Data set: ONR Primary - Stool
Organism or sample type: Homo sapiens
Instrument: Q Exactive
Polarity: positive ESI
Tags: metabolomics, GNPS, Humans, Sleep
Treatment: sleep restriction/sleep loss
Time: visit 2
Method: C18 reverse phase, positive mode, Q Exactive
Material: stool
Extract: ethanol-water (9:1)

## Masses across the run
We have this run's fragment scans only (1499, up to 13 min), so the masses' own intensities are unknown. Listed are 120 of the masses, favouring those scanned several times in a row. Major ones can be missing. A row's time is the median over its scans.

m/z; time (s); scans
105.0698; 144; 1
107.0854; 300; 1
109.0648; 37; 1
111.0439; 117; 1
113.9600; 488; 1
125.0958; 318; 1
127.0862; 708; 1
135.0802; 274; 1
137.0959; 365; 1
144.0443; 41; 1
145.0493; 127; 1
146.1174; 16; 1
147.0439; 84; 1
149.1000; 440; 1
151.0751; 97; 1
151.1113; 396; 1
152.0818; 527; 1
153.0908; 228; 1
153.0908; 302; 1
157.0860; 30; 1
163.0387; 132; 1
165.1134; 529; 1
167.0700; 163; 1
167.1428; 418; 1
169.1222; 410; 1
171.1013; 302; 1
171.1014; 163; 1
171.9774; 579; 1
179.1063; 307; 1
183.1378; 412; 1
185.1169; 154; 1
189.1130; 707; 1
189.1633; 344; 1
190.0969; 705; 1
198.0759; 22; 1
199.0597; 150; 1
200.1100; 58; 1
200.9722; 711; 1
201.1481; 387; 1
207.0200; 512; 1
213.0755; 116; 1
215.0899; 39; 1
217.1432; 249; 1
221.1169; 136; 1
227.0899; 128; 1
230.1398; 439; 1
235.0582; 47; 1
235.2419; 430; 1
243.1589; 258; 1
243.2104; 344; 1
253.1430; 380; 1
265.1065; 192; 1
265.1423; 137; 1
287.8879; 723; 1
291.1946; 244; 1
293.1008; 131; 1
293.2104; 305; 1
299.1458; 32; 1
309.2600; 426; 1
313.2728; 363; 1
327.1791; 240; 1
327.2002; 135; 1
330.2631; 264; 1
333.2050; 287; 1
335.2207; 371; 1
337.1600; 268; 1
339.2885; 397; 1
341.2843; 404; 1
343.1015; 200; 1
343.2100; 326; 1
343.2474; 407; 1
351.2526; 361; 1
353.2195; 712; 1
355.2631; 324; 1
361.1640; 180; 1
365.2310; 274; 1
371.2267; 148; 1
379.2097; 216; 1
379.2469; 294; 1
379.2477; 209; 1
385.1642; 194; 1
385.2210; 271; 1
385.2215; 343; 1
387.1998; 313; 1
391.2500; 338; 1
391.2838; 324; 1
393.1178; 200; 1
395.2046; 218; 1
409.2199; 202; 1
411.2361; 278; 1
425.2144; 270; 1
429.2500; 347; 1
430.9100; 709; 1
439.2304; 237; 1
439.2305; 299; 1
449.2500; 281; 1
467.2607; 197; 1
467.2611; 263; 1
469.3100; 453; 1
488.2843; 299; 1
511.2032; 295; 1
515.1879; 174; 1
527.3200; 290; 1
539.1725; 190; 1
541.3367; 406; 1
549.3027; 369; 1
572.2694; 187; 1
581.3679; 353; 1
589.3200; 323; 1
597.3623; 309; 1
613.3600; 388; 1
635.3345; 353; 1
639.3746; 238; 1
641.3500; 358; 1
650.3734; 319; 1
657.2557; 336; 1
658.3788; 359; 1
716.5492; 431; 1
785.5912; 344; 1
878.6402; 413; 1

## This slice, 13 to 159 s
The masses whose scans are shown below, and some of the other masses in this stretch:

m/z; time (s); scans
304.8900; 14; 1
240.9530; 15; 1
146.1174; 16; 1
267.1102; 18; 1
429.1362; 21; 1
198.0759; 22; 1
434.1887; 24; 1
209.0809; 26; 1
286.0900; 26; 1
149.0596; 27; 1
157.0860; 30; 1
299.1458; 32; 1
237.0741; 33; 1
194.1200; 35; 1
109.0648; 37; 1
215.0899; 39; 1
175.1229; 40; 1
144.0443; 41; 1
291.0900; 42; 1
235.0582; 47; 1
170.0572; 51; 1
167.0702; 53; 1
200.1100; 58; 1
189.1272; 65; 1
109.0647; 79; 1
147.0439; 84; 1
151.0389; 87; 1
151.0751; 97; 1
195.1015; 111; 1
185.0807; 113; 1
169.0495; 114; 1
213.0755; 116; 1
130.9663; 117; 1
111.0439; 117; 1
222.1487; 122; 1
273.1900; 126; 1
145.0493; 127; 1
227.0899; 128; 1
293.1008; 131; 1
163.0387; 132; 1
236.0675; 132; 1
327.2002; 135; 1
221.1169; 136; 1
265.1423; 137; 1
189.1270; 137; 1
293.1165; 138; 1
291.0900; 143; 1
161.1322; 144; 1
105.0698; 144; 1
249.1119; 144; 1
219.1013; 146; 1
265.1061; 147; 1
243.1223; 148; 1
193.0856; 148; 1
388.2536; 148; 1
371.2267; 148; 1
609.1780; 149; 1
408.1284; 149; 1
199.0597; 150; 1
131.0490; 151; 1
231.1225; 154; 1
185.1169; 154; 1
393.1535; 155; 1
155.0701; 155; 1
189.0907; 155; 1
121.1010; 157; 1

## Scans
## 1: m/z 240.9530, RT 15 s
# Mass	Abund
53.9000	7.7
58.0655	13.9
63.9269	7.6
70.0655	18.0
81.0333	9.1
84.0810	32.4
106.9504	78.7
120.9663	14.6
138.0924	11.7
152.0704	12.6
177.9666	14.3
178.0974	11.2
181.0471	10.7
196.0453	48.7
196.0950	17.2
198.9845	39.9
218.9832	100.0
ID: Unknown.

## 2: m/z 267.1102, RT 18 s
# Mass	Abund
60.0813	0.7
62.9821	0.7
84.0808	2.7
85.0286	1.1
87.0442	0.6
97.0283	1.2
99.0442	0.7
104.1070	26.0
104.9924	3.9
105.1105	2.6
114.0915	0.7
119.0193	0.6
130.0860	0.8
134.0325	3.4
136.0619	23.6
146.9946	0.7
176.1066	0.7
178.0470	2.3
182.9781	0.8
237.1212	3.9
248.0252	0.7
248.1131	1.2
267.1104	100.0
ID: Low-mass fragments fit 136.0619 C5H6N5+, 104.1070 C5H14NO+, 84.0808 C5H10N+. Commonly read as 136.0619 (protonated adenine), 104.1070 (choline), though other structures fit.

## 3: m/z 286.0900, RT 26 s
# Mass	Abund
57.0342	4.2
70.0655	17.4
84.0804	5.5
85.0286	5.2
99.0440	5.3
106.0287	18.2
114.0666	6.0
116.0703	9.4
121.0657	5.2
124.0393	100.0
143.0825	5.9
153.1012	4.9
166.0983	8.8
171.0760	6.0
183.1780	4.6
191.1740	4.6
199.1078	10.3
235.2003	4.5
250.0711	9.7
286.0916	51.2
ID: Candidate ion formulas, none certain: C16H16NO2S+, score 0.17. Low-mass fragments fit 124.0393 C6H6NO2+, 116.0703 C5H10NO2+, 114.0666 C4H8N3O+, 99.0440 C5H7O2+, 85.0286 C4H5O2+, 84.0804 C5H10N+, 70.0655 C4H8N+. Commonly read as 70.0655 (proline immonium), though other structures fit.

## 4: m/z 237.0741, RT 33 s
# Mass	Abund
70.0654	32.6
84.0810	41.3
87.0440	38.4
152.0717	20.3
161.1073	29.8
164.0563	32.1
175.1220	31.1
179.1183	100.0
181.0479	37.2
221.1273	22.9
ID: Low-mass fragments fit 164.0563 C6H6N5O+, 87.0440 C4H7O2+, 84.0810 C5H10N+, 70.0654 C4H8N+. Commonly read as 84.0810 (lysine or pipecolate immonium), 70.0654 (proline immonium), though other structures fit.

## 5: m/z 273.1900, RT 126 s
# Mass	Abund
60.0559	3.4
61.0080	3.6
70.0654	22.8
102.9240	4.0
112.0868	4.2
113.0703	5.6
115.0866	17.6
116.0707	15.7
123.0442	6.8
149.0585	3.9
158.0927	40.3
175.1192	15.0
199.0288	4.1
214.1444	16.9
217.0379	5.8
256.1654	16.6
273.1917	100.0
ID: Likely formula C12H24N4O3 ([M+H]+, ion C12H25N4O3+).
Peaks: 70.0654: C4H8N+; 112.0868: C5H10N3+; 113.0703: C5H9N2O+; 115.0866: C5H11N2O+; 116.0707: C5H10NO2+; 123.0442: C7H7O2+; 158.0927: C6H12N3O2+; 175.1192: C6H15N4O2+; 214.1444: C11H20NO3+; 256.1654: C12H22N3O3+; 273.1917: C12H25N4O3+ precursor

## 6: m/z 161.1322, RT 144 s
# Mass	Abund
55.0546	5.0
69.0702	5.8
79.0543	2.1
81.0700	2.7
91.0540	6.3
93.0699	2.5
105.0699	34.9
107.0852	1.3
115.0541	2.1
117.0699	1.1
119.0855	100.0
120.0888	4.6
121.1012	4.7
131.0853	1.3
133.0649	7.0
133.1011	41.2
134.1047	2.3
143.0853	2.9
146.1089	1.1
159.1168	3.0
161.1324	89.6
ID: Ion formula C12H17+; adduct and structure open.
Peaks: 55.0546: C4H7+; 69.0702: C5H9+; 91.0540: C7H7+; 105.0699: C8H9+; 119.0855: C9H11+; 121.1012: C9H13+; 133.1011: C10H13+; 161.1324: C12H17+ precursor

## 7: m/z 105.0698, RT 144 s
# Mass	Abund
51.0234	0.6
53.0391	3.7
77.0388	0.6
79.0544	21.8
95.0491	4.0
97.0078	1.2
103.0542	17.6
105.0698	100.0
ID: Ion formula C8H9+; adduct and structure open.
Peaks: 53.0391: C4H5+; 79.0544: C6H7+; 105.0698: C8H9+ precursor

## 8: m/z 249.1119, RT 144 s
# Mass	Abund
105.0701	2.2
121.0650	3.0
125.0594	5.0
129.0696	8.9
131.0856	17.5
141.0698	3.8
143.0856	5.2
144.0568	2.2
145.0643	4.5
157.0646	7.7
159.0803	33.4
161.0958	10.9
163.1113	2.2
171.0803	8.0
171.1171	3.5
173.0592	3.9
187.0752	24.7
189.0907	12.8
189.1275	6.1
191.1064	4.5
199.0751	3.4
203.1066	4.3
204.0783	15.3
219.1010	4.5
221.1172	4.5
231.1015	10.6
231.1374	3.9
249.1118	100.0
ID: Ion formula C14H17O4+; adduct and structure open.
Peaks: 105.0701: C8H9+; 121.0650: C8H9O+; 125.0594: C7H9O2+; 129.0696: C10H9+; 131.0856: C10H11+; 141.0698: C11H9+; 143.0856: C11H11+; 145.0643: C10H9O+; 157.0646: C11H9O+; 159.0803: C11H11O+; 161.0958: C11H13O+; 163.1113: C11H15O+; 171.0803: C12H11O+; 171.1171: C13H15+; 173.0592: C11H9O2+; 187.0752: C12H11O2+; 189.0907: C12H13O2+; 191.1064: C12H15O2+; 199.0751: C13H11O2+; 203.1066: C13H15O2+; 204.0783: C12H12O3+•; 219.1010: C13H15O3+; 221.1172: C13H17O3+; 231.1015: C14H15O3+; 249.1118: C14H17O4+ precursor

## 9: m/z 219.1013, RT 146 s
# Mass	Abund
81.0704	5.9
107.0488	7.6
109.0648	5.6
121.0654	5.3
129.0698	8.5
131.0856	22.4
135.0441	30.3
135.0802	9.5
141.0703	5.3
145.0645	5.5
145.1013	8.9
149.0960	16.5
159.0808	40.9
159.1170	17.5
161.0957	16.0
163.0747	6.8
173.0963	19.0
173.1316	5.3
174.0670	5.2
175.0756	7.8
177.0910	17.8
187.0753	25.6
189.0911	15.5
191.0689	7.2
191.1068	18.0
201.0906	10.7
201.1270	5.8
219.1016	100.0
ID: Ion formula C13H15O3+; adduct and structure open.
Peaks: 81.0704: C6H9+; 107.0488: C7H7O+; 109.0648: C7H9O+; 121.0654: C8H9O+; 129.0698: C10H9+; 131.0856: C10H11+; 135.0441: C8H7O2+; 135.0802: C9H11O+; 141.0703: C11H9+; 145.0645: C10H9O+; 145.1013: C11H13+; 149.0960: C10H13O+; 159.0808: C11H11O+; 161.0957: C11H13O+; 163.0747: C10H11O2+; 173.0963: C12H13O+; 174.0670: C11H10O2+•; 175.0756: C11H11O2+; 177.0910: C11H13O2+; 187.0753: C12H11O2+; 189.0911: C12H13O2+; 191.1068: C12H15O2+; 201.0906: C13H13O2+; 219.1016: C13H15O3+ precursor

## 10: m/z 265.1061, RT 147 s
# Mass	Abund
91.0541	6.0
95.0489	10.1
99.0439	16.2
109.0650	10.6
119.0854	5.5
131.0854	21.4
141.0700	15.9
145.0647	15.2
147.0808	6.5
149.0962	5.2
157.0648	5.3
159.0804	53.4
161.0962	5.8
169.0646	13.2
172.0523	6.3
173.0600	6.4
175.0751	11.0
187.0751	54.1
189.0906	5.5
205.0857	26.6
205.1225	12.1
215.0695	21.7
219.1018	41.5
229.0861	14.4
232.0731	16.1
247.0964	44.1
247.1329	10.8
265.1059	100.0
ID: Ion formula C14H17O5+; adduct and structure open.
Peaks: 91.0541: C7H7+; 95.0489: C6H7O+; 99.0439: C5H7O2+; 109.0650: C7H9O+; 119.0854: C9H11+; 131.0854: C10H11+; 141.0700: C11H9+; 145.0647: C10H9O+; 147.0808: C10H11O+; 149.0962: C10H13O+; 157.0648: C11H9O+; 159.0804: C11H11O+; 161.0962: C11H13O+; 169.0646: C12H9O+; 172.0523: C11H8O2+•; 173.0600: C11H9O2+; 175.0751: C11H11O2+; 187.0751: C12H11O2+; 189.0906: C12H13O2+; 205.0857: C12H13O3+; 215.0695: C13H11O3+; 219.1018: C13H15O3+; 229.0861: C14H13O3+; 232.0731: C13H12O4+•; 247.0964: C14H15O4+; 265.1059: C14H17O5+ precursor

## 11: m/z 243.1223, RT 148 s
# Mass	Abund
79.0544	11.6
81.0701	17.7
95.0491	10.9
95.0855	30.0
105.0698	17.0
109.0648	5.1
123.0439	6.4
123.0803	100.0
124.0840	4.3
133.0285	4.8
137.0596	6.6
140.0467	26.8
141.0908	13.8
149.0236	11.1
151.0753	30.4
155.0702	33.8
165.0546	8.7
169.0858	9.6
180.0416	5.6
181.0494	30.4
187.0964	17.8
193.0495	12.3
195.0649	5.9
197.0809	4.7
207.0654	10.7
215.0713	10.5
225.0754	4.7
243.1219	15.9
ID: Ion formula C12H19O5+; adduct and structure open.
Peaks: 79.0544: C6H7+; 81.0701: C6H9+; 95.0491: C6H7O+; 95.0855: C7H11+; 105.0698: C8H9+; 109.0648: C7H9O+; 123.0439: C7H7O2+; 123.0803: C8H11O+; 133.0285: C8H5O2+; 137.0596: C8H9O2+; 140.0467: C7H8O3+•; 141.0908: C8H13O2+; 151.0753: C9H11O2+; 155.0702: C8H11O3+; 165.0546: C9H9O3+; 169.0858: C9H13O3+; 181.0494: C9H9O4+; 187.0964: C9H15O4+; 195.0649: C10H11O4+; 197.0809: C10H13O4+; 243.1219: C12H19O5+ precursor

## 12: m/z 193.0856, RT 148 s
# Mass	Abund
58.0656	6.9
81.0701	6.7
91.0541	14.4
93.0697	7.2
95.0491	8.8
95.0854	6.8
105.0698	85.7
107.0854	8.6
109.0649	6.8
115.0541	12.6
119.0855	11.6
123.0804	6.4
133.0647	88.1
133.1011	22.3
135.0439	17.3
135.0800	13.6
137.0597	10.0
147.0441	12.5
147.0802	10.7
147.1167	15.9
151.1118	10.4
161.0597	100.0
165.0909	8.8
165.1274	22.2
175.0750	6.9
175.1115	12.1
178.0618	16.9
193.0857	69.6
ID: Ion formula C11H13O3+; adduct and structure open.
Peaks: 81.0701: C6H9+; 91.0541: C7H7+; 93.0697: C7H9+; 95.0491: C6H7O+; 95.0854: C7H11+; 105.0698: C8H9+; 107.0854: C8H11+; 109.0649: C7H9O+; 115.0541: C9H7+; 119.0855: C9H11+; 123.0804: C8H11O+; 133.0647: C9H9O+; 135.0439: C8H7O2+; 135.0800: C9H11O+; 137.0597: C8H9O2+; 147.0441: C9H7O2+; 147.0802: C10H11O+; 161.0597: C10H9O2+; 165.0909: C10H13O2+; 175.0750: C11H11O2+; 178.0618: C10H10O3+•; 193.0857: C11H13O3+ precursor

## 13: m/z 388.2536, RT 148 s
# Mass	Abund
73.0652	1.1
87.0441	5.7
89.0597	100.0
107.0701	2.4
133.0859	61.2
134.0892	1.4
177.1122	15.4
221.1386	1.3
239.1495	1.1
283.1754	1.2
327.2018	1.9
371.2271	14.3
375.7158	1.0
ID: [M+NH4]+ of C16H34O9: Octaethylene glycol, OCCOCCOCCOCCOCCOCCOCCOCCO. Likely class: Organooxygen compounds.
Peaks: 87.0441: C4H7O2+; 89.0597: C4H9O2+; 133.0859: C6H13O3+; 177.1122: C8H17O4+; 371.2271: C16H35O9+
Ranked candidates for C16H34O9 [M+NH4]+: Octaethylene glycol, OCCOCCOCCOCCOCCOCCOCCOCCO 90%; something else 10%

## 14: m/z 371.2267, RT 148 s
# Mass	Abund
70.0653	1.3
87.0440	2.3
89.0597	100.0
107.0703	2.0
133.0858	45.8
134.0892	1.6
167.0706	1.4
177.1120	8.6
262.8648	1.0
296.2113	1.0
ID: Comes out with scan 13, and the two masses fit one molecule, C16H34O9, as [M+NH4]+ there and [M+H]+ here. [M+H]+ of C16H34O9: Octaethylene glycol, OCCOCCOCCOCCOCCOCCOCCOCCO. Likely class: Organooxygen compounds.
Peaks: 89.0597: C4H9O2+; 133.0858: C6H13O3+; 177.1120: C8H17O4+
Ranked candidates for C16H34O9 [M+H]+: Octaethylene glycol, OCCOCCOCCOCCOCCOCCOCCOCCO 92%; something else 8%

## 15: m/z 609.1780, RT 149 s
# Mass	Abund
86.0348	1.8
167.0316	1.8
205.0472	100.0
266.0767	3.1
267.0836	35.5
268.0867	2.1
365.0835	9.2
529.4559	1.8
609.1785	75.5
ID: Likely formula C26H34O15 ([M+Na]+, ion C26H34NaO15+). Likely class: Tannins.
Peaks: 205.0472: C9H10NaO4+; 267.0836: C11H16NaO6+; 365.0835: C15H18NaO9+; 609.1785: C26H34NaO15+ precursor
Ranked candidates for C26H34O15 [M+Na]+: COc1cc(C(=O)OCC2OC(OC(CO)C(O)c3cc(OC)c(O)c(OC)c3)C(O)C(O)C2O)cc(OC)c1O 22%; COc1cc(C(=O)OCC2OC(Oc3c(OC)cc(C(O)C(O)CO)cc3OC)C(O)C(O)C2O)cc(OC)c1O (in silico) 15%; something else 63%

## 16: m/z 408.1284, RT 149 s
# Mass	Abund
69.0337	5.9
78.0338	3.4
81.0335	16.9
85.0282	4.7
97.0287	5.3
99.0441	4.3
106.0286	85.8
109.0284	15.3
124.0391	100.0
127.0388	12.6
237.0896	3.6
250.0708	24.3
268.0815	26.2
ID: Level 3: related to the [M+H]+ ion of Poliothrysoside, O=C(OCC1OC(Oc2ccc(O)cc2CO)C(O)C(O)C1O)c1ccccc1, with +N -CH (+0.9952 Da). 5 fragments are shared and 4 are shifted. So [M+H]+ of C19H21NO9. The formula is firmer than the structure.
Peaks: 78.0338: C5H4N+; 81.0335: C5H5O+; 85.0282: C4H5O2+; 97.0287: C5H5O2+; 106.0286: C6H4NO+; 109.0284: C6H5O2+; 124.0391: C6H6NO2+; 127.0388: C6H7O3+; 250.0708: C12H12NO5+; 268.0815: C12H14NO6+

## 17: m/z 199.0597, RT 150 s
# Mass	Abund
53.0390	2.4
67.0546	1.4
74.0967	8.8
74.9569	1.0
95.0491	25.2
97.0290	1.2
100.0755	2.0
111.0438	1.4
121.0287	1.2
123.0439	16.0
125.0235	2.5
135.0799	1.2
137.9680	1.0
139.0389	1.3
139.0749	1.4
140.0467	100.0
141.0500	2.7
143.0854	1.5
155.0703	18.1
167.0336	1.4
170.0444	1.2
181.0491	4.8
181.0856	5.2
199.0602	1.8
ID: Neutral formula C9H10O5 ([M+H]+); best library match Syringic acid, SMILES COc1cc(C(=O)O)cc(OC)c1O.
Peaks: 53.0390: C4H5+; 67.0546: C5H7+; 95.0491: C6H7O+; 121.0287: C7H5O2+; 123.0439: C7H7O2+; 125.0235: C6H5O3+; 140.0467: C7H8O3+•; 155.0703: C8H11O3+; 167.0336: C8H7O4+; 181.0491: C9H9O4+; 199.0602: C9H11O5+ precursor

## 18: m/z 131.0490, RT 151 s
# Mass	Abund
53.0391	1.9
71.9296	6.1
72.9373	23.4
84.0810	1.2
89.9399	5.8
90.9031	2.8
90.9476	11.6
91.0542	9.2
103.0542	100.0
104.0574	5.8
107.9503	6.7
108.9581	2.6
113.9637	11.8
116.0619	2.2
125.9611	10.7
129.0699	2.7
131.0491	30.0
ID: Ion formula C9H7O+; adduct and structure open.
Peaks: 103.0542: C8H7+; 131.0491: C9H7O+ precursor
Ranked candidates for C9H8O2 [M+H-H2O]+: Cinnamic acid, O=C(O)C=Cc1ccccc1 14%; something else 86%

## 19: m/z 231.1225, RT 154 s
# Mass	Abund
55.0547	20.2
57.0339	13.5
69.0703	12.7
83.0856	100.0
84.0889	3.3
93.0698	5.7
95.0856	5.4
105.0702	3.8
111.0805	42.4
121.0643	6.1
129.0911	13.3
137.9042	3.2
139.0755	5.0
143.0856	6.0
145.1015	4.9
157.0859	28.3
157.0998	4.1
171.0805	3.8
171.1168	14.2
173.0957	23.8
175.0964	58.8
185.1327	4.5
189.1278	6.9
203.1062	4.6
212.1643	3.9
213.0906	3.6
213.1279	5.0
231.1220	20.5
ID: Ion formula C11H19O5+; adduct and structure open.
Peaks: 55.0547: C4H7+; 57.0339: C3H5O+; 69.0703: C5H9+; 83.0856: C6H11+; 93.0698: C7H9+; 95.0856: C7H11+; 111.0805: C7H11O+; 121.0643: C8H9O+; 129.0911: C7H13O2+; 139.0755: C8H11O2+; 157.0859: C8H13O3+; 175.0964: C8H15O4+; 231.1220: C11H19O5+ precursor
Ranked candidates for C11H18O5 [M+H]+: 8-(oxiran-2-ylmethoxy)-8-oxooctanoic acid, O=C(O)CCCCCCC(=O)OCC1CO1 13%; something else 87%

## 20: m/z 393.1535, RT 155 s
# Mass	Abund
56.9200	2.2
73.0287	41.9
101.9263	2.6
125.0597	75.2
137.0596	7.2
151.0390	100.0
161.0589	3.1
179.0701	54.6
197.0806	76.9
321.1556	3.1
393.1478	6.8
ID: Ion formula C20H25O8+; adduct and structure open.
Peaks: 73.0287: C3H5O2+; 125.0597: C7H9O2+; 137.0596: C8H9O2+; 151.0390: C8H7O3+; 179.0701: C10H11O3+; 197.0806: C10H13O4+

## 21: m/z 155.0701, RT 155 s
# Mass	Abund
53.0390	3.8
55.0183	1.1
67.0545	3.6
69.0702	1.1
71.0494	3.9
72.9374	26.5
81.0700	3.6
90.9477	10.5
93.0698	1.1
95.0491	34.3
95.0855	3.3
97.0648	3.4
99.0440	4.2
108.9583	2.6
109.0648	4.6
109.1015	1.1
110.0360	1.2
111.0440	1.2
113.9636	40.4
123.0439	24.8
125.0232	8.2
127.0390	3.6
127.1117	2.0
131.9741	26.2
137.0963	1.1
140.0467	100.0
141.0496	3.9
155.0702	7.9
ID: Likely formula C8H10O3 ([M+H]+, ion C8H11O3+). Likely class: Phenols.
Peaks: 95.0491: C6H7O+; 99.0440: C5H7O2+; 109.0648: C7H9O+; 123.0439: C7H7O2+; 125.0232: C6H5O3+; 140.0467: C7H8O3+•; 155.0702: C8H11O3+ precursor
Ranked candidates for C8H10O3 [M+H]+: Syringol, COc1cccc(OC)c1O 24%; 2,5-Dimethoxyphenol, COc1ccc(OC)c(O)c1 6%; 2,4-Dimethoxyphenol, COc1ccc(O)c(OC)c1 4%; something else 66%

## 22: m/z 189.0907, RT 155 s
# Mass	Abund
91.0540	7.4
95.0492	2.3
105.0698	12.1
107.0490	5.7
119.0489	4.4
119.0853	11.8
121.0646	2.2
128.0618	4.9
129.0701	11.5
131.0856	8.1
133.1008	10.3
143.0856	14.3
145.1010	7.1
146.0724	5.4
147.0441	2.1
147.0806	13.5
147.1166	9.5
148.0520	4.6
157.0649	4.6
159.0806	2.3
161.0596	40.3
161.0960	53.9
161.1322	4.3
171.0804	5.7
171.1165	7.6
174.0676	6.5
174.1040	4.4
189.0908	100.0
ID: Ion formula C12H13O2+; adduct and structure open.
Peaks: 91.0540: C7H7+; 95.0492: C6H7O+; 105.0698: C8H9+; 107.0490: C7H7O+; 119.0489: C8H7O+; 119.0853: C9H11+; 121.0646: C8H9O+; 129.0701: C10H9+; 131.0856: C10H11+; 133.1008: C10H13+; 143.0856: C11H11+; 145.1010: C11H13+; 146.0724: C10H10O+•; 147.0806: C10H11O+; 157.0649: C11H9O+; 159.0806: C11H11O+; 161.0596: C10H9O2+; 161.0960: C11H13O+; 171.0804: C12H11O+; 174.0676: C11H10O2+•; 189.0908: C12H13O2+ precursor

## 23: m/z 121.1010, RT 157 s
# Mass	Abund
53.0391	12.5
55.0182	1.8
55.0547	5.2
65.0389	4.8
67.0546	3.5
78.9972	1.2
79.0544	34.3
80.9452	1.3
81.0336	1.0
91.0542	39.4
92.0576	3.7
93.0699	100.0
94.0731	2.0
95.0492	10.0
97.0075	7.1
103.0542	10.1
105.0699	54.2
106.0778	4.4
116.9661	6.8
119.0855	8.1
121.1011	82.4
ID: Ion formula C9H13+; adduct and structure open.
Peaks: 53.0391: C4H5+; 55.0547: C4H7+; 65.0389: C5H5+; 79.0544: C6H7+; 91.0542: C7H7+; 93.0699: C7H9+; 105.0699: C8H9+; 121.1011: C9H13+ precursor

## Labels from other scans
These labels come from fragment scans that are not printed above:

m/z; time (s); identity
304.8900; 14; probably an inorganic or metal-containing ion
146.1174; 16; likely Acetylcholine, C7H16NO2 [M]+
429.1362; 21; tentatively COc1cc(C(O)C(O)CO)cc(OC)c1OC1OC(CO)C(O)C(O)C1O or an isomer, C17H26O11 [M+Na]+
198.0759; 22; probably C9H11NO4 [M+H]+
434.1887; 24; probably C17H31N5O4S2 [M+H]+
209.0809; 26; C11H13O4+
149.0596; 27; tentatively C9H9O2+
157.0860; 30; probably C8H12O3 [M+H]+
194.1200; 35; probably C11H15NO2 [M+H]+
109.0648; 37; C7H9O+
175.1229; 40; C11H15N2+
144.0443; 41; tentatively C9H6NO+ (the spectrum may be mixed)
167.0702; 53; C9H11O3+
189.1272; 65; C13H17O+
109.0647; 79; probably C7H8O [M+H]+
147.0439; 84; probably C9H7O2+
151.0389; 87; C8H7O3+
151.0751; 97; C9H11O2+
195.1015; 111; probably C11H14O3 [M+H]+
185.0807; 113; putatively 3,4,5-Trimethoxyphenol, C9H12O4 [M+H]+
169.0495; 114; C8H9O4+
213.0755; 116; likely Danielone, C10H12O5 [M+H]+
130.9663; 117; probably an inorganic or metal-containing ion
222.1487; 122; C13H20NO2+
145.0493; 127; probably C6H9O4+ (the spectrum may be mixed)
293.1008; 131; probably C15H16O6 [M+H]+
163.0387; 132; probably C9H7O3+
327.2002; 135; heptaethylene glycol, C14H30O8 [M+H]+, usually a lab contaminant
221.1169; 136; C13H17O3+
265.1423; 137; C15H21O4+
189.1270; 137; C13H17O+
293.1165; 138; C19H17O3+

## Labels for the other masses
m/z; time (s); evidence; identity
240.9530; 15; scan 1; unknown
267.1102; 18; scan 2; unknown
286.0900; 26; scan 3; unknown
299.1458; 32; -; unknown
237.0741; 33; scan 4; unknown
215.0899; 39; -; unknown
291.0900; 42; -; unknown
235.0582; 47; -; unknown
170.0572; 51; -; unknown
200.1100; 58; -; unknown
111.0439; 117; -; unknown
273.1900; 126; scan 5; probably C12H24N4O3 [M+H]+
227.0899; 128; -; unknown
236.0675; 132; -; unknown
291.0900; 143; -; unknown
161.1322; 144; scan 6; C12H17+
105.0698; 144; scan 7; C8H9+
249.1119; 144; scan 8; C14H17O4+
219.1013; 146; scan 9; C13H15O3+
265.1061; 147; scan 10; C14H17O5+
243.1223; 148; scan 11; C12H19O5+
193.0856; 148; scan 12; C11H13O3+
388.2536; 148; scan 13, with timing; probably [M+NH4]+ of the molecule that gives 371.2267 (Octaethylene glycol), usually a lab contaminant
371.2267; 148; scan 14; Octaethylene glycol, C16H34O9 [M+H]+, usually a lab contaminant
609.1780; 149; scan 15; probably C26H34O15 [M+Na]+
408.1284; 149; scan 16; probably C19H21NO9 [M+H]+
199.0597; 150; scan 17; putatively Syringic acid, C9H10O5 [M+H]+
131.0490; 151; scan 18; C9H7O+
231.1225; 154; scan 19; C11H19O5+
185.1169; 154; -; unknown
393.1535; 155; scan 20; C20H25O8+
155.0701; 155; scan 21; probably C8H10O3 [M+H]+
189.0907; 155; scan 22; C12H13O2+
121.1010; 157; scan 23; C9H13+

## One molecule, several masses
- At 148 s, 2 masses probably come from one molecule, Octaethylene glycol (C16H34O9), usually a lab contaminant: 371.2267 [M+H]+ and 388.2536 [M+NH4]+.